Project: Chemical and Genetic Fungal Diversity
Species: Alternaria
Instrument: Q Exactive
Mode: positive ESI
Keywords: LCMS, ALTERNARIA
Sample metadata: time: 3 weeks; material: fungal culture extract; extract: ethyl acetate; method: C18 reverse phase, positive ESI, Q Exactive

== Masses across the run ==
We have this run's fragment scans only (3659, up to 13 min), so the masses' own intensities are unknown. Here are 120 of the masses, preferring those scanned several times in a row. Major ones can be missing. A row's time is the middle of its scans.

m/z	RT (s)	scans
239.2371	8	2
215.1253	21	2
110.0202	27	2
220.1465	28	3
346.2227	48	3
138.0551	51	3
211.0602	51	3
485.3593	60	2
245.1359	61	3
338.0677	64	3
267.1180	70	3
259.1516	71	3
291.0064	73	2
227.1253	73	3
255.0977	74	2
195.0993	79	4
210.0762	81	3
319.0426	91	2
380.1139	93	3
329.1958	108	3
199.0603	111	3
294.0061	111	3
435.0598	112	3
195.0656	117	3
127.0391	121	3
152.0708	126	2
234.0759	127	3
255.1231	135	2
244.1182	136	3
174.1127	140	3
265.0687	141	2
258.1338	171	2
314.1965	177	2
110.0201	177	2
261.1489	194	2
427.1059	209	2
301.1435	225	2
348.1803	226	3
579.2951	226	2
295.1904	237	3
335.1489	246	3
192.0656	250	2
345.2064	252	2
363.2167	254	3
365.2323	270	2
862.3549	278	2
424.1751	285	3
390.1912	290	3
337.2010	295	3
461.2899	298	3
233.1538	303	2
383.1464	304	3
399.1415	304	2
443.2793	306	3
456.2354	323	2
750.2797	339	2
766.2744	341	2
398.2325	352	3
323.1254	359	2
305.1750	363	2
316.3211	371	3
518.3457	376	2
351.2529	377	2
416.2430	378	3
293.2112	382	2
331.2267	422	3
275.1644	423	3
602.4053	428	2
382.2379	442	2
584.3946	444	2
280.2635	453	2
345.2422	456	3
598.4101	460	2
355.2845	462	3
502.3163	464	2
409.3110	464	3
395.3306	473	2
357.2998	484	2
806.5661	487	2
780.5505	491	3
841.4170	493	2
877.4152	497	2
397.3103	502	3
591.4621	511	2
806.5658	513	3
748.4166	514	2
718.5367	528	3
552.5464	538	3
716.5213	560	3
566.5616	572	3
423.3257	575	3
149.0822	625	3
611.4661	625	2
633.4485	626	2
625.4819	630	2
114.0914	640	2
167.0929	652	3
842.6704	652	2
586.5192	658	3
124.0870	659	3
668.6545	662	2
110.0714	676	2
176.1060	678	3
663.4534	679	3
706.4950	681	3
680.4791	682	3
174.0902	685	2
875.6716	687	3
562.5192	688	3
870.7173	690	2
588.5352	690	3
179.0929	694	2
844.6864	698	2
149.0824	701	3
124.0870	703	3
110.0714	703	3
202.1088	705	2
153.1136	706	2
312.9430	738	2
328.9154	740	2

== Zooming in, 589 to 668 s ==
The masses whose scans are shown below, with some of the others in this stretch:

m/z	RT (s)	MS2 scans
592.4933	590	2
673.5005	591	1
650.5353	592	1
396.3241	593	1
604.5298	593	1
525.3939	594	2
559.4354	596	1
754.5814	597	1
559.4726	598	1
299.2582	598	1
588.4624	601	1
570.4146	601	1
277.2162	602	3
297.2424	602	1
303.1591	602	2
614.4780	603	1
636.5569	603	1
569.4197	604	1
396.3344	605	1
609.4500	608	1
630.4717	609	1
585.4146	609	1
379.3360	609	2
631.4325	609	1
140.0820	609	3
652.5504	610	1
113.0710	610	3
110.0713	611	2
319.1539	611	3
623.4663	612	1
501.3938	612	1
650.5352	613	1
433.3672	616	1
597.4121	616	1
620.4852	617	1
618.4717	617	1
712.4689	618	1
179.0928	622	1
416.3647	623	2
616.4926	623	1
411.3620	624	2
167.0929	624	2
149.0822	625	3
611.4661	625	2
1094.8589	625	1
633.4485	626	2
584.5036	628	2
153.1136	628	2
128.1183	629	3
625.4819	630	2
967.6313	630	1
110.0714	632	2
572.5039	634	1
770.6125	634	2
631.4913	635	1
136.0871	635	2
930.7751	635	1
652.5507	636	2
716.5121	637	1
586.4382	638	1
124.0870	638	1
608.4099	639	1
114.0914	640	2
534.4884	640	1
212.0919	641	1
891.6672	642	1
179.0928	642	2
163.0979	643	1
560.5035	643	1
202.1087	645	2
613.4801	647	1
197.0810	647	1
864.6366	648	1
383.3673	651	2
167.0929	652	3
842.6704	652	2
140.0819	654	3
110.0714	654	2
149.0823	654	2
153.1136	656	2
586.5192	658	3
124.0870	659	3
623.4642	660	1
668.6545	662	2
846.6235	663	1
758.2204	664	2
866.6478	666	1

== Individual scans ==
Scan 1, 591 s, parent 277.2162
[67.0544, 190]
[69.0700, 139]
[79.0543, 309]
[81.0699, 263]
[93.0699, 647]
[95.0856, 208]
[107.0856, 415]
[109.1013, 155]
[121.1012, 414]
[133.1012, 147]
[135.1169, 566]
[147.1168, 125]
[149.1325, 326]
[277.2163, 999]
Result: Composition C18H29O2+; not identified further. May be an in-source fragment. Confidence 1.00.
Fragment ions:
  m/z 67.0544 C5H7+
  m/z 69.0700 C5H9+
  m/z 79.0543 C6H7+
  m/z 81.0699 C6H9+
  m/z 93.0699 C7H9+
  m/z 95.0856 C7H11+
  m/z 107.0856 C8H11+
  m/z 109.1013 C8H13+
  m/z 121.1012 C9H13+
  m/z 133.1012 C10H13+
  m/z 135.1169 C10H15+
  m/z 147.1168 C11H15+
  m/z 149.1325 C11H17+
  m/z 277.2163 C18H29O2+ precursor

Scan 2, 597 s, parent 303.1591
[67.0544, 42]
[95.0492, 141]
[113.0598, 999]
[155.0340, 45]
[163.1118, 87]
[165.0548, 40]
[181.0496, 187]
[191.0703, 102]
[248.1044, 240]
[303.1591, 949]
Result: Composition C18H23O4+; not identified further. Confidence 0.98.
Fragment ions:
  m/z 67.0544 C5H7+
  m/z 95.0492 C6H7O+
  m/z 113.0598 C6H9O2+
  m/z 155.0340 C7H7O4+
  m/z 163.1118 C11H15O+
  m/z 165.0548 C9H9O3+
  m/z 181.0496 C9H9O4+
  m/z 191.0703 C11H11O3+
  m/z 248.1044 C14H16O4+•
  m/z 303.1591 C18H23O4+ precursor

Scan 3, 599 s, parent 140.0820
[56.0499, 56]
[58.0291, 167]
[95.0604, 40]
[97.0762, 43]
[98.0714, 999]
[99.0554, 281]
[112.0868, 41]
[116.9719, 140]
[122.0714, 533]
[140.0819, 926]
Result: Composition C6H10N3O+; not identified further. Confidence 0.99.
Fragment ions:
  m/z 56.0499 C3H6N+
  m/z 58.0291 C2H4NO+
  m/z 95.0604 C5H7N2+
  m/z 97.0762 C5H9N2+
  m/z 98.0714 C4H8N3+
  m/z 99.0554 C4H7N2O+
  m/z 112.0868 C5H10N3+
  m/z 122.0714 C6H8N3+
  m/z 140.0819 C6H10N3O+ precursor

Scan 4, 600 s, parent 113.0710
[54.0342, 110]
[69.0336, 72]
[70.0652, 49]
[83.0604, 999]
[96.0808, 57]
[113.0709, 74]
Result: Composition C5H9N2O+; not identified further. Confidence 1.00.
Fragment ions:
  m/z 54.0342 C3H4N+
  m/z 69.0336 C4H5O+
  m/z 70.0652 C4H8N+
  m/z 83.0604 C4H7N2+
  m/z 113.0709 C5H9N2O+ precursor

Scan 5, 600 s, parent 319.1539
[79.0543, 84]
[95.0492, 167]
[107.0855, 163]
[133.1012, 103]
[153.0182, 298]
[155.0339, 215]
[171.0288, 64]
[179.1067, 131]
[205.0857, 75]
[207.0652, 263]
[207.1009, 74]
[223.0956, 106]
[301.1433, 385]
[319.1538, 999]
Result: Ion C18H23O5+, likely [M+H]+ of C18H22O5; structure open. Confidence 0.95.
Fragment ions:
  m/z 79.0543 C6H7+
  m/z 95.0492 C6H7O+
  m/z 107.0855 C8H11+
  m/z 133.1012 C10H13+
  m/z 153.0182 C7H5O4+
  m/z 155.0339 C7H7O4+
  m/z 171.0288 C7H7O5+
  m/z 179.1067 C11H15O2+
  m/z 205.0857 C12H13O3+
  m/z 207.0652 C11H11O4+
  m/z 207.1009 C12H15O3+
  m/z 301.1433 C18H21O4+
  m/z 319.1538 C18H23O5+ precursor

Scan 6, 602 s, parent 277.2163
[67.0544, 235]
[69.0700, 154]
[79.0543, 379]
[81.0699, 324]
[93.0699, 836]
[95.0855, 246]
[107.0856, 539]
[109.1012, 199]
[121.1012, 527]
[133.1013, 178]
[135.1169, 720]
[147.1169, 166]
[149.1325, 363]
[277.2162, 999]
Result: Composition C18H29O2+; not identified further. Confidence 1.00.
Fragment ions:
  m/z 67.0544 C5H7+
  m/z 69.0700 C5H9+
  m/z 79.0543 C6H7+
  m/z 81.0699 C6H9+
  m/z 93.0699 C7H9+
  m/z 95.0855 C7H11+
  m/z 107.0856 C8H11+
  m/z 109.1012 C8H13+
  m/z 121.1012 C9H13+
  m/z 133.1013 C10H13+
  m/z 135.1169 C10H15+
  m/z 147.1169 C11H15+
  m/z 149.1325 C11H17+
  m/z 277.2162 C18H29O2+ precursor

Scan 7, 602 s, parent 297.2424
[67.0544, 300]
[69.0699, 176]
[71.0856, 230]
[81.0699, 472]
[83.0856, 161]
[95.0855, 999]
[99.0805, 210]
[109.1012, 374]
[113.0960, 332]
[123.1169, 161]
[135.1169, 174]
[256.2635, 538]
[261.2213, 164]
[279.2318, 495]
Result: Composition C18H33O3+; not identified further. Confidence 1.00.
Fragment ions:
  m/z 67.0544 C5H7+
  m/z 69.0699 C5H9+
  m/z 71.0856 C5H11+
  m/z 81.0699 C6H9+
  m/z 83.0856 C6H11+
  m/z 95.0855 C7H11+
  m/z 99.0805 C6H11O+
  m/z 109.1012 C8H13+
  m/z 113.0960 C7H13O+
  m/z 123.1169 C9H15+
  m/z 135.1169 C10H15+
  m/z 261.2213 C18H29O+
  m/z 279.2318 C18H31O2+

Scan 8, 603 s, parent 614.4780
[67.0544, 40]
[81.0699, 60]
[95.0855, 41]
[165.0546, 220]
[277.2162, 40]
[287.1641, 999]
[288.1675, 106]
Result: Level 4: C38H60O5 | [M+NH4]+.
Fragment ions:
  m/z 67.0544 C5H7+
  m/z 81.0699 C6H9+
  m/z 95.0855 C7H11+
  m/z 165.0546 C9H9O3+
  m/z 277.2162 C18H29O2+
  m/z 287.1641 C18H23O3+

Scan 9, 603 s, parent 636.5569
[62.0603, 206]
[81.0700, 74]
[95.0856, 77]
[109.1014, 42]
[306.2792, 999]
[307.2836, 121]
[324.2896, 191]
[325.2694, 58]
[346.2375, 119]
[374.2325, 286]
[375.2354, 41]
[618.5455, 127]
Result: Ion C39H74NO5+, likely [M+H]+ of C39H73NO5; structure open. Confidence 0.93.
Fragment ions:
  m/z 62.0603 C2H8NO+
  m/z 81.0700 C6H9+
  m/z 95.0856 C7H11+
  m/z 109.1014 C8H13+
  m/z 306.2792 C20H36NO+
  m/z 324.2896 C20H38NO2+
  m/z 346.2375 C21H32NO3+
  m/z 618.5455 C39H72NO4+

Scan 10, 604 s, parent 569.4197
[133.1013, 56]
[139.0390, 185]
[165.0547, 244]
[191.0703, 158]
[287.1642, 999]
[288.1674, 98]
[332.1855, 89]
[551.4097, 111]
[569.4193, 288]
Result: Composition C36H57O5+; not identified further. Confidence 0.93.
Fragment ions:
  m/z 133.1013 C10H13+
  m/z 139.0390 C7H7O3+
  m/z 165.0547 C9H9O3+
  m/z 191.0703 C11H11O3+
  m/z 287.1642 C18H23O3+
  m/z 551.4097 C36H55O4+
  m/z 569.4193 C36H57O5+ precursor

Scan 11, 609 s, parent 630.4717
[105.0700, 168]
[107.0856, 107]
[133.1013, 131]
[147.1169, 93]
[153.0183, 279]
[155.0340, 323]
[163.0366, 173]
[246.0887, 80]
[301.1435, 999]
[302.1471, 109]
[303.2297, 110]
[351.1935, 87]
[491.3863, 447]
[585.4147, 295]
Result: Precursor loses C2H7N to 585.4147. Fragments with one fitting formula: 155.0340 C7H7O4+, 147.1169 C11H15+, 133.1013 C10H13+, 107.0856 C8H11+, 105.0700 C8H9+. No formula scored well. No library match.

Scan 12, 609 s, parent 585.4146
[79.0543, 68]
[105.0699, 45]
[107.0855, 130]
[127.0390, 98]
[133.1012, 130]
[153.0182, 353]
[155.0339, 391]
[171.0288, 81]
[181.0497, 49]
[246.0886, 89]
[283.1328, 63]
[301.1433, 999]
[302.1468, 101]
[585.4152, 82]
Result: Best ion formula, uncertain: C36H57O6+. Confidence 0.81.
Fragment ions:
  m/z 79.0543 C6H7+
  m/z 105.0699 C8H9+
  m/z 107.0855 C8H11+
  m/z 127.0390 C6H7O3+
  m/z 133.1012 C10H13+
  m/z 153.0182 C7H5O4+
  m/z 155.0339 C7H7O4+
  m/z 171.0288 C7H7O5+
  m/z 181.0497 C9H9O4+
  m/z 283.1328 C18H19O3+
  m/z 301.1433 C18H21O4+
  m/z 585.4152 C36H57O6+ precursor

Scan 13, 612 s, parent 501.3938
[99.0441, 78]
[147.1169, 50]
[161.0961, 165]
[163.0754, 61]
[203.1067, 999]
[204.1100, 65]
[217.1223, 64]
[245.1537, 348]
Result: Composition C32H53O4+; not identified further. Confidence 0.98.
Fragment ions:
  m/z 99.0441 C5H7O2+
  m/z 147.1169 C11H15+
  m/z 161.0961 C11H13O+
  m/z 163.0754 C10H11O2+
  m/z 203.1067 C13H15O2+
  m/z 217.1223 C14H17O2+
  m/z 245.1537 C16H21O2+

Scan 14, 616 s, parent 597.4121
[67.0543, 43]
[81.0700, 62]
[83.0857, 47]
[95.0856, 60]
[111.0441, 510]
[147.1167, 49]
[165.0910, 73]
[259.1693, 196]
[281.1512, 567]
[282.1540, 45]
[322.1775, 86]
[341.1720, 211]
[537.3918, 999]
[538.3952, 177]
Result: Best ion formula, uncertain: C35H58NaO6+. Confidence 0.60.
Fragment ions:
  m/z 67.0543 C5H7+
  m/z 81.0700 C6H9+
  m/z 83.0857 C6H11+
  m/z 95.0856 C7H11+
  m/z 111.0441 C6H7O2+
  m/z 147.1167 C11H15+
  m/z 165.0910 C10H13O2+
  m/z 259.1693 C17H23O2+
  m/z 281.1512 C17H22NaO2+
  m/z 341.1720 C19H26NaO4+
  m/z 537.3918 C33H54NaO4+

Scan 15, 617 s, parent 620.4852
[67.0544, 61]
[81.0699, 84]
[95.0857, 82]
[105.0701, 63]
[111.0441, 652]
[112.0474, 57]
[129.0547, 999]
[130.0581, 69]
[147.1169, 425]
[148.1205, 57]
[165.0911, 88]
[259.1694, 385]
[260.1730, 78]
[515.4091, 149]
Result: Fragments with one fitting formula: 147.1169 C11H15+, 129.0547 C6H9O3+, 111.0441 C6H7O2+, 105.0701 C8H9+, 95.0857 C7H11+, 81.0699 C6H9+, 67.0544 C5H7+. No formula scored well. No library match.

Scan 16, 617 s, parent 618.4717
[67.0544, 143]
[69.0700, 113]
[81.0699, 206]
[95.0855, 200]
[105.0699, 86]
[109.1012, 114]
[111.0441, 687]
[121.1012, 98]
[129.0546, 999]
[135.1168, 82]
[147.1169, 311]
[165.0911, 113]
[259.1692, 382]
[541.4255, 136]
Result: Formula candidates: C37H64NO6+ 0.53. If right, neutral C37H60O6, [M+NH4]+. Assuming C37H64NO6+: peaks explained: 541.4255 C35H57O4+, 259.1692 C17H23O2+, 165.0911 C10H13O2+, 147.1169 C11H15+, 135.1168 C10H15+, 129.0546 C6H9O3+, 121.1012 C9H13+, 111.0441 C6H7O2+, 109.1012 C8H13+, 105.0699 C8H9+, 95.0855 C7H11+, 81.0699 C6H9+, 69.0700 C5H9+, 67.0544 C5H7+. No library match.

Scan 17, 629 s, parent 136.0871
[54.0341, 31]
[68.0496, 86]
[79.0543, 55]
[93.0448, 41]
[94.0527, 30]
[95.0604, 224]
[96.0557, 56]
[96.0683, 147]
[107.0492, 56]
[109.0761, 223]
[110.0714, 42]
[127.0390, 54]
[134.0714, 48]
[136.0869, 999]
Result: Composition C7H10N3+; not identified further. Confidence 1.00.
Fragment ions:
  m/z 54.0341 C3H4N+
  m/z 68.0496 C4H6N+
  m/z 79.0543 C6H7+
  m/z 93.0448 C5H5N2+
  m/z 94.0527 C5H6N2+•
  m/z 95.0604 C5H7N2+
  m/z 96.0557 C4H6N3+
  m/z 109.0761 C6H9N2+
  m/z 110.0714 C5H8N3+
  m/z 136.0869 C7H10N3+ precursor

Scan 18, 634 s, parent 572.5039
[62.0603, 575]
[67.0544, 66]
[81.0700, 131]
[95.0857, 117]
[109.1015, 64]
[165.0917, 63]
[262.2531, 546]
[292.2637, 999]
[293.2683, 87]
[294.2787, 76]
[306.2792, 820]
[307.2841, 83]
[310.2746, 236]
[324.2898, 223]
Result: Ion C37H66NO3+, likely [M+H]+ of C37H65NO3; structure open. Confidence 0.70.
Fragment ions:
  m/z 62.0603 C2H8NO+
  m/z 67.0544 C5H7+
  m/z 81.0700 C6H9+
  m/z 95.0857 C7H11+
  m/z 109.1015 C8H13+
  m/z 165.0917 C10H13O2+
  m/z 262.2531 C18H32N+
  m/z 292.2637 C19H34NO+
  m/z 294.2787 C19H36NO+
  m/z 306.2792 C20H36NO+
  m/z 310.2746 C19H36NO2+
  m/z 324.2898 C20H38NO2+

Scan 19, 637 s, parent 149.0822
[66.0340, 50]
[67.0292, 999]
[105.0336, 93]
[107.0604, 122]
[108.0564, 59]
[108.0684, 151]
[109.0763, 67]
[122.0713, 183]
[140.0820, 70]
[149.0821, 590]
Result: Composition C7H9N4+; not identified further. Confidence 1.00.
Fragment ions:
  m/z 66.0340 C4H4N+
  m/z 67.0292 C3H3N2+
  m/z 107.0604 C6H7N2+
  m/z 108.0564 C5H6N3+
  m/z 108.0684 C6H8N2+•
  m/z 109.0763 C6H9N2+
  m/z 122.0713 C6H8N3+
  m/z 149.0821 C7H9N4+ precursor

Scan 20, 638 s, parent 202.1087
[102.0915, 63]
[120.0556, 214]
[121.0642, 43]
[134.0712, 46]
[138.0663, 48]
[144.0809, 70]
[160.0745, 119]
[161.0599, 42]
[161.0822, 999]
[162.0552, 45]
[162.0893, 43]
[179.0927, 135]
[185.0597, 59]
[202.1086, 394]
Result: Composition C10H12N5+; not identified further. Confidence 0.99.
Fragment ions:
  m/z 120.0556 C6H6N3+
  m/z 134.0712 C7H8N3+
  m/z 160.0745 C8H8N4+•
  m/z 161.0822 C8H9N4+
  m/z 202.1086 C10H12N5+ precursor

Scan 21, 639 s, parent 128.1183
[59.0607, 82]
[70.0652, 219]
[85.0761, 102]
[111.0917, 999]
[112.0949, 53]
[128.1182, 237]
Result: Composition C6H14N3+; not identified further. Confidence 1.00.
Chance of each structure for C6H13N3 [M+H]+:
  2-(2-methyl-4,5-dihydroimidazol-1-yl)ethanamine, CC1=NCCN1CCN: 0.10
  none of these: 0.90
Fragment ions:
  m/z 59.0607 C2H7N2+
  m/z 70.0652 C4H8N+
  m/z 85.0761 C4H9N2+
  m/z 111.0917 C6H11N2+
  m/z 128.1182 C6H14N3+ precursor

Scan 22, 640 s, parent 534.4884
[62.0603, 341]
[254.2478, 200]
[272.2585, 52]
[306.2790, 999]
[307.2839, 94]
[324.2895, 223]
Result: Ion C34H64NO3+, likely [M+H]+ of C34H63NO3; structure open. Confidence 0.86. Class: Fatty Acyls.
Chance of each structure for C34H63NO3 [M+H]+:
  CCCCCC=CCC=CCCCCCCCC(=O)NCCOC(=O)CCCCCCCCCCCCC (in silico): 0.17
  CCCCCC=CCC=CCCCCCCCC(=O)OCCNC(=O)CCCCCCCCCCCCC (in silico): 0.03
  none of these: 0.80
Fragment ions:
  m/z 62.0603 C2H8NO+
  m/z 254.2478 C16H32NO+
  m/z 272.2585 C16H34NO2+
  m/z 306.2790 C20H36NO+
  m/z 324.2895 C20H38NO2+

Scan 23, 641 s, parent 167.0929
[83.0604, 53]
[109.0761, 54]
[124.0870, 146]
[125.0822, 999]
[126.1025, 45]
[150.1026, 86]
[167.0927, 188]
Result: Ion C7H11N4O+, likely [M+H]+ of C7H10N4O; structure open. Confidence 0.95. Class: Organonitrogen compounds.
Chance of each structure for C7H10N4O [M+H]+:
  CC(=O)Nc1nc(C)nc(C)n1 (in silico): 0.06
  CC(=O)Nc1nnc(C)c(C)n1 (in silico): 0.05
  N-[6-(methylamino)pyrimidin-4-yl]acetamide, CNc1cc(NC(C)=O)ncn1: 0.04
  none of these: 0.85
Fragment ions:
  m/z 83.0604 C4H7N2+
  m/z 109.0761 C6H9N2+
  m/z 124.0870 C6H10N3+
  m/z 125.0822 C5H9N4+
  m/z 167.0927 C7H11N4O+ precursor

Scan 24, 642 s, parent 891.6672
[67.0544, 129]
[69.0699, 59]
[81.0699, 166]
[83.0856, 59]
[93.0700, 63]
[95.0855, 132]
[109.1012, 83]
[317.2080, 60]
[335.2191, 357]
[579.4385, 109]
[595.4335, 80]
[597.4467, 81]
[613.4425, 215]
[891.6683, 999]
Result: Fragments with one fitting formula: 109.1012 C8H13+, 95.0855 C7H11+, 93.0700 C7H9+, 83.0856 C6H11+, 81.0699 C6H9+, 69.0699 C5H9+, 67.0544 C5H7+. No formula scored well. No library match.

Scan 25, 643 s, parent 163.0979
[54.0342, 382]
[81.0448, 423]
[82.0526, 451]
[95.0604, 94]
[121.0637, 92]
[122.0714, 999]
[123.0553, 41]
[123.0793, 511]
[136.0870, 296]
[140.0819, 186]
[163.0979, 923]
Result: Composition C8H11N4+; not identified further. Confidence 1.00.
Fragment ions:
  m/z 54.0342 C3H4N+
  m/z 81.0448 C4H5N2+
  m/z 95.0604 C5H7N2+
  m/z 122.0714 C6H8N3+
  m/z 123.0793 C6H9N3+•
  m/z 136.0870 C7H10N3+
  m/z 163.0979 C8H11N4+ precursor

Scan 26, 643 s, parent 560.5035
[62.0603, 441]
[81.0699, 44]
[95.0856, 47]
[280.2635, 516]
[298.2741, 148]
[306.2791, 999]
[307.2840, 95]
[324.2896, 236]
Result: Best ion formula, uncertain: C36H66NO3+. Confidence 0.59.
Fragment ions:
  m/z 62.0603 C2H8NO+
  m/z 81.0699 C6H9+
  m/z 95.0856 C7H11+
  m/z 280.2635 C18H34NO+
  m/z 298.2741 C18H36NO2+
  m/z 306.2791 C20H36NO+
  m/z 324.2896 C20H38NO2+

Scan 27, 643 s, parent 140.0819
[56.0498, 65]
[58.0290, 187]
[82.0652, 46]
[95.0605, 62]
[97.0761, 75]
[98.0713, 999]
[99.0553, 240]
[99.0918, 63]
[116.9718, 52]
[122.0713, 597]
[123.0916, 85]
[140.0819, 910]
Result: Composition C6H10N3O+; not identified further. Confidence 0.99.
Fragment ions:
  m/z 56.0498 C3H6N+
  m/z 58.0290 C2H4NO+
  m/z 82.0652 C5H8N+
  m/z 95.0605 C5H7N2+
  m/z 97.0761 C5H9N2+
  m/z 98.0713 C4H8N3+
  m/z 99.0553 C4H7N2O+
  m/z 122.0713 C6H8N3+
  m/z 140.0819 C6H10N3O+ precursor

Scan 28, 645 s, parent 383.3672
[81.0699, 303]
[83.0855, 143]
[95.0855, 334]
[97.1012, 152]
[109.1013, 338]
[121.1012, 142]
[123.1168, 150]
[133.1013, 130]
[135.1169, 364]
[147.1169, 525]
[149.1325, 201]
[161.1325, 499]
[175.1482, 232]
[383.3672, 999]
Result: Composition C28H47+; not identified further. Confidence 1.00. Class: Steroids and steroid derivatives.
Chance of each structure:
  Campesterol, CC(C)C(C)CCC(C)C1CCC2C3CC=C4CC(O)CCC4(C)C3CCC12C as [M+H-H2O]+: 0.26
  6alpha-hydroxycampestanol, CC(C)C(C)CCC(C)C1CCC2C3CC(O)C4CC(O)CCC4(C)C3CCC12C as [M+H-2H2O]+: 0.04
  none of these: 0.70
Fragment ions:
  m/z 81.0699 C6H9+
  m/z 83.0855 C6H11+
  m/z 95.0855 C7H11+
  m/z 97.1012 C7H13+
  m/z 109.1013 C8H13+
  m/z 121.1012 C9H13+
  m/z 123.1168 C9H15+
  m/z 133.1013 C10H13+
  m/z 135.1169 C10H15+
  m/z 147.1169 C11H15+
  m/z 149.1325 C11H17+
  m/z 161.1325 C12H17+
  m/z 175.1482 C13H19+
  m/z 383.3672 C28H47+ precursor

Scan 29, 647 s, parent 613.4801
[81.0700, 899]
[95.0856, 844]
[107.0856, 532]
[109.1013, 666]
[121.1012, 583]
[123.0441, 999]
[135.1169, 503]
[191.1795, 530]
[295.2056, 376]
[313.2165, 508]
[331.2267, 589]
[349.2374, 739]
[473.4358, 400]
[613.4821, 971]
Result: Composition C37H66NaO5+; not identified further. This ion alone may not settle the call. Confidence 0.90.
Fragment ions:
  m/z 81.0700 C6H9+
  m/z 95.0856 C7H11+
  m/z 107.0856 C8H11+
  m/z 109.1013 C8H13+
  m/z 121.1012 C9H13+
  m/z 123.0441 C7H7O2+
  m/z 135.1169 C10H15+
  m/z 191.1795 C14H23+
  m/z 295.2056 C21H27O+
  m/z 313.2165 C21H29O2+
  m/z 331.2267 C21H31O3+
  m/z 349.2374 C21H33O4+
  m/z 473.4358 C32H57O2+
  m/z 613.4821 C37H66NaO5+ precursor

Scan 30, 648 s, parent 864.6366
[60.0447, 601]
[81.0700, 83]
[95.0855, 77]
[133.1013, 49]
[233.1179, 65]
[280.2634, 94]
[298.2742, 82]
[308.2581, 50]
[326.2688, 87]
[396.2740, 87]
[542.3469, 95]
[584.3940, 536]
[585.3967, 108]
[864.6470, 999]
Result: Fragments with one fitting formula: 133.1013 C10H13+, 95.0855 C7H11+, 81.0700 C6H9+, 60.0447 C2H6NO+. No formula scored well. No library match.

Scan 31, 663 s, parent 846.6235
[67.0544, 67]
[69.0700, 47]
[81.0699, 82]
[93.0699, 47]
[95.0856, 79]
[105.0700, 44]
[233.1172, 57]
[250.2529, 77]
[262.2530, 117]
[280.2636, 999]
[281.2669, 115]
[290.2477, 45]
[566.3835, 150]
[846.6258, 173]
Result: Fragments with one fitting formula: 95.0856 C7H11+, 81.0699 C6H9+, 67.0544 C5H7+. No formula scored well. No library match.

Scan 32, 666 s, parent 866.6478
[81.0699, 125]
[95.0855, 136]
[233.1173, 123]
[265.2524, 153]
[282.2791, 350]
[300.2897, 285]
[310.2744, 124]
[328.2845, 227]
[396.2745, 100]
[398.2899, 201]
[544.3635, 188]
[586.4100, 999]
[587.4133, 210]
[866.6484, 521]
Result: Fragments with one fitting formula: 95.0855 C7H11+, 81.0699 C6H9+. No formula scored well. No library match.

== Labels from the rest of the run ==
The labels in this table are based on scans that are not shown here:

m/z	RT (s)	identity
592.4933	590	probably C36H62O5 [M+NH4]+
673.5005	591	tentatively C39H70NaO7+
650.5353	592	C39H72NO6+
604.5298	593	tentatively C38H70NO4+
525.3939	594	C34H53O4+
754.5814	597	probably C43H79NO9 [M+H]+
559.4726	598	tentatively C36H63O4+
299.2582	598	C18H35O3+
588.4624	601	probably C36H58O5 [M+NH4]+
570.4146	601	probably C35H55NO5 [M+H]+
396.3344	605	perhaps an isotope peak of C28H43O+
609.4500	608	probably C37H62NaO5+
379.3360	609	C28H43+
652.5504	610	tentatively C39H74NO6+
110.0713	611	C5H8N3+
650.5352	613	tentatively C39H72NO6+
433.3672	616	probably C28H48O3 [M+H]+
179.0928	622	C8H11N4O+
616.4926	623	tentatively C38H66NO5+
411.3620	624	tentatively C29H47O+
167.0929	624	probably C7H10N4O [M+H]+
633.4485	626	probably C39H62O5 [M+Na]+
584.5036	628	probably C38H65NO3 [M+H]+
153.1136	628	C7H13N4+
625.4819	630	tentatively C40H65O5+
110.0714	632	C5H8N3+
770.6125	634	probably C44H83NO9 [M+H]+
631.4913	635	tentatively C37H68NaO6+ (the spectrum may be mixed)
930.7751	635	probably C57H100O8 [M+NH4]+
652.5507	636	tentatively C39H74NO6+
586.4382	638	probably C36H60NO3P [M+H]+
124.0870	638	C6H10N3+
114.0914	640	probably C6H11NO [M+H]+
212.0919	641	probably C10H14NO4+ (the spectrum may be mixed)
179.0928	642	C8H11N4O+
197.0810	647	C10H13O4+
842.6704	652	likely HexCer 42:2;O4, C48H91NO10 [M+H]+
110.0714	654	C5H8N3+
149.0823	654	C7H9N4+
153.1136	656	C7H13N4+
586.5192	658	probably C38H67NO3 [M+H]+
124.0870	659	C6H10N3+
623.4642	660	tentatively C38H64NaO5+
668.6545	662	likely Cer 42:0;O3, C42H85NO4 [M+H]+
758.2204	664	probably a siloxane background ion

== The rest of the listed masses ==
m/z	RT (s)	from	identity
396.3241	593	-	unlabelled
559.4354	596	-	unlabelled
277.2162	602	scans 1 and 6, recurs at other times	C18H29O2+ (perhaps background, or a peak's tail)
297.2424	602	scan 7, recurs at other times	C18H33O3+ (perhaps background, or a peak's tail)
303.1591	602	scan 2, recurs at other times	C18H23O4+ (perhaps background, or a peak's tail)
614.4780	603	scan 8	probably C38H60O5 [M+NH4]+
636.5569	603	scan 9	probably C39H73NO5 [M+H]+
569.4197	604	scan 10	C36H57O5+
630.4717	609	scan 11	unlabelled
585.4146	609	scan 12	tentatively C36H57O6+
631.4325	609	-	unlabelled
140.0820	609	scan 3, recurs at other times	C6H10N3O+ (perhaps background, or a peak's tail)
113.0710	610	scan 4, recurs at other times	C5H9N2O+ (perhaps background, or a peak's tail)
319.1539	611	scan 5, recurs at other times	probably C18H22O5 [M+H]+ (perhaps background, or a peak's tail)
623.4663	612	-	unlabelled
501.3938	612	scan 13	C32H53O4+
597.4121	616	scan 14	tentatively C35H58NaO6+
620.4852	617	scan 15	unlabelled
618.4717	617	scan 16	unlabelled
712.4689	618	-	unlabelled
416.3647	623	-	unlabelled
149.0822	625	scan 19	C7H9N4+
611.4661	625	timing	probably [M+H]+ of the molecule that gives 633.4485 (C39H62O5)
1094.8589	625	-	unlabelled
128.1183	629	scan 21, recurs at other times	C6H14N3+ (perhaps background, or a peak's tail)
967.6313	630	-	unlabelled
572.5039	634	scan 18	probably C37H65NO3 [M+H]+
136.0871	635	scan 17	C7H10N3+
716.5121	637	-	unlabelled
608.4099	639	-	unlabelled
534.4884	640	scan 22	probably C34H63NO3 [M+H]+
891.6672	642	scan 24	unlabelled
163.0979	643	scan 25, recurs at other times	C8H11N4+ (perhaps background, or a peak's tail)
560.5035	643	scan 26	tentatively C36H66NO3+
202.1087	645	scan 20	C10H12N5+
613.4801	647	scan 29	probably C37H66NaO5+
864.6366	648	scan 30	unlabelled
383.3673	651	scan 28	C28H47+
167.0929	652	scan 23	probably C7H10N4O [M+H]+
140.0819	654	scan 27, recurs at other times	C6H10N3O+ (perhaps background, or a peak's tail)
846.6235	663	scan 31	unlabelled
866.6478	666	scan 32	unlabelled

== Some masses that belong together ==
- At 626 s, 2 masses probably come from one molecule, C39H62O5: 633.4485 [M+Na]+ and 611.4661 [M+H]+.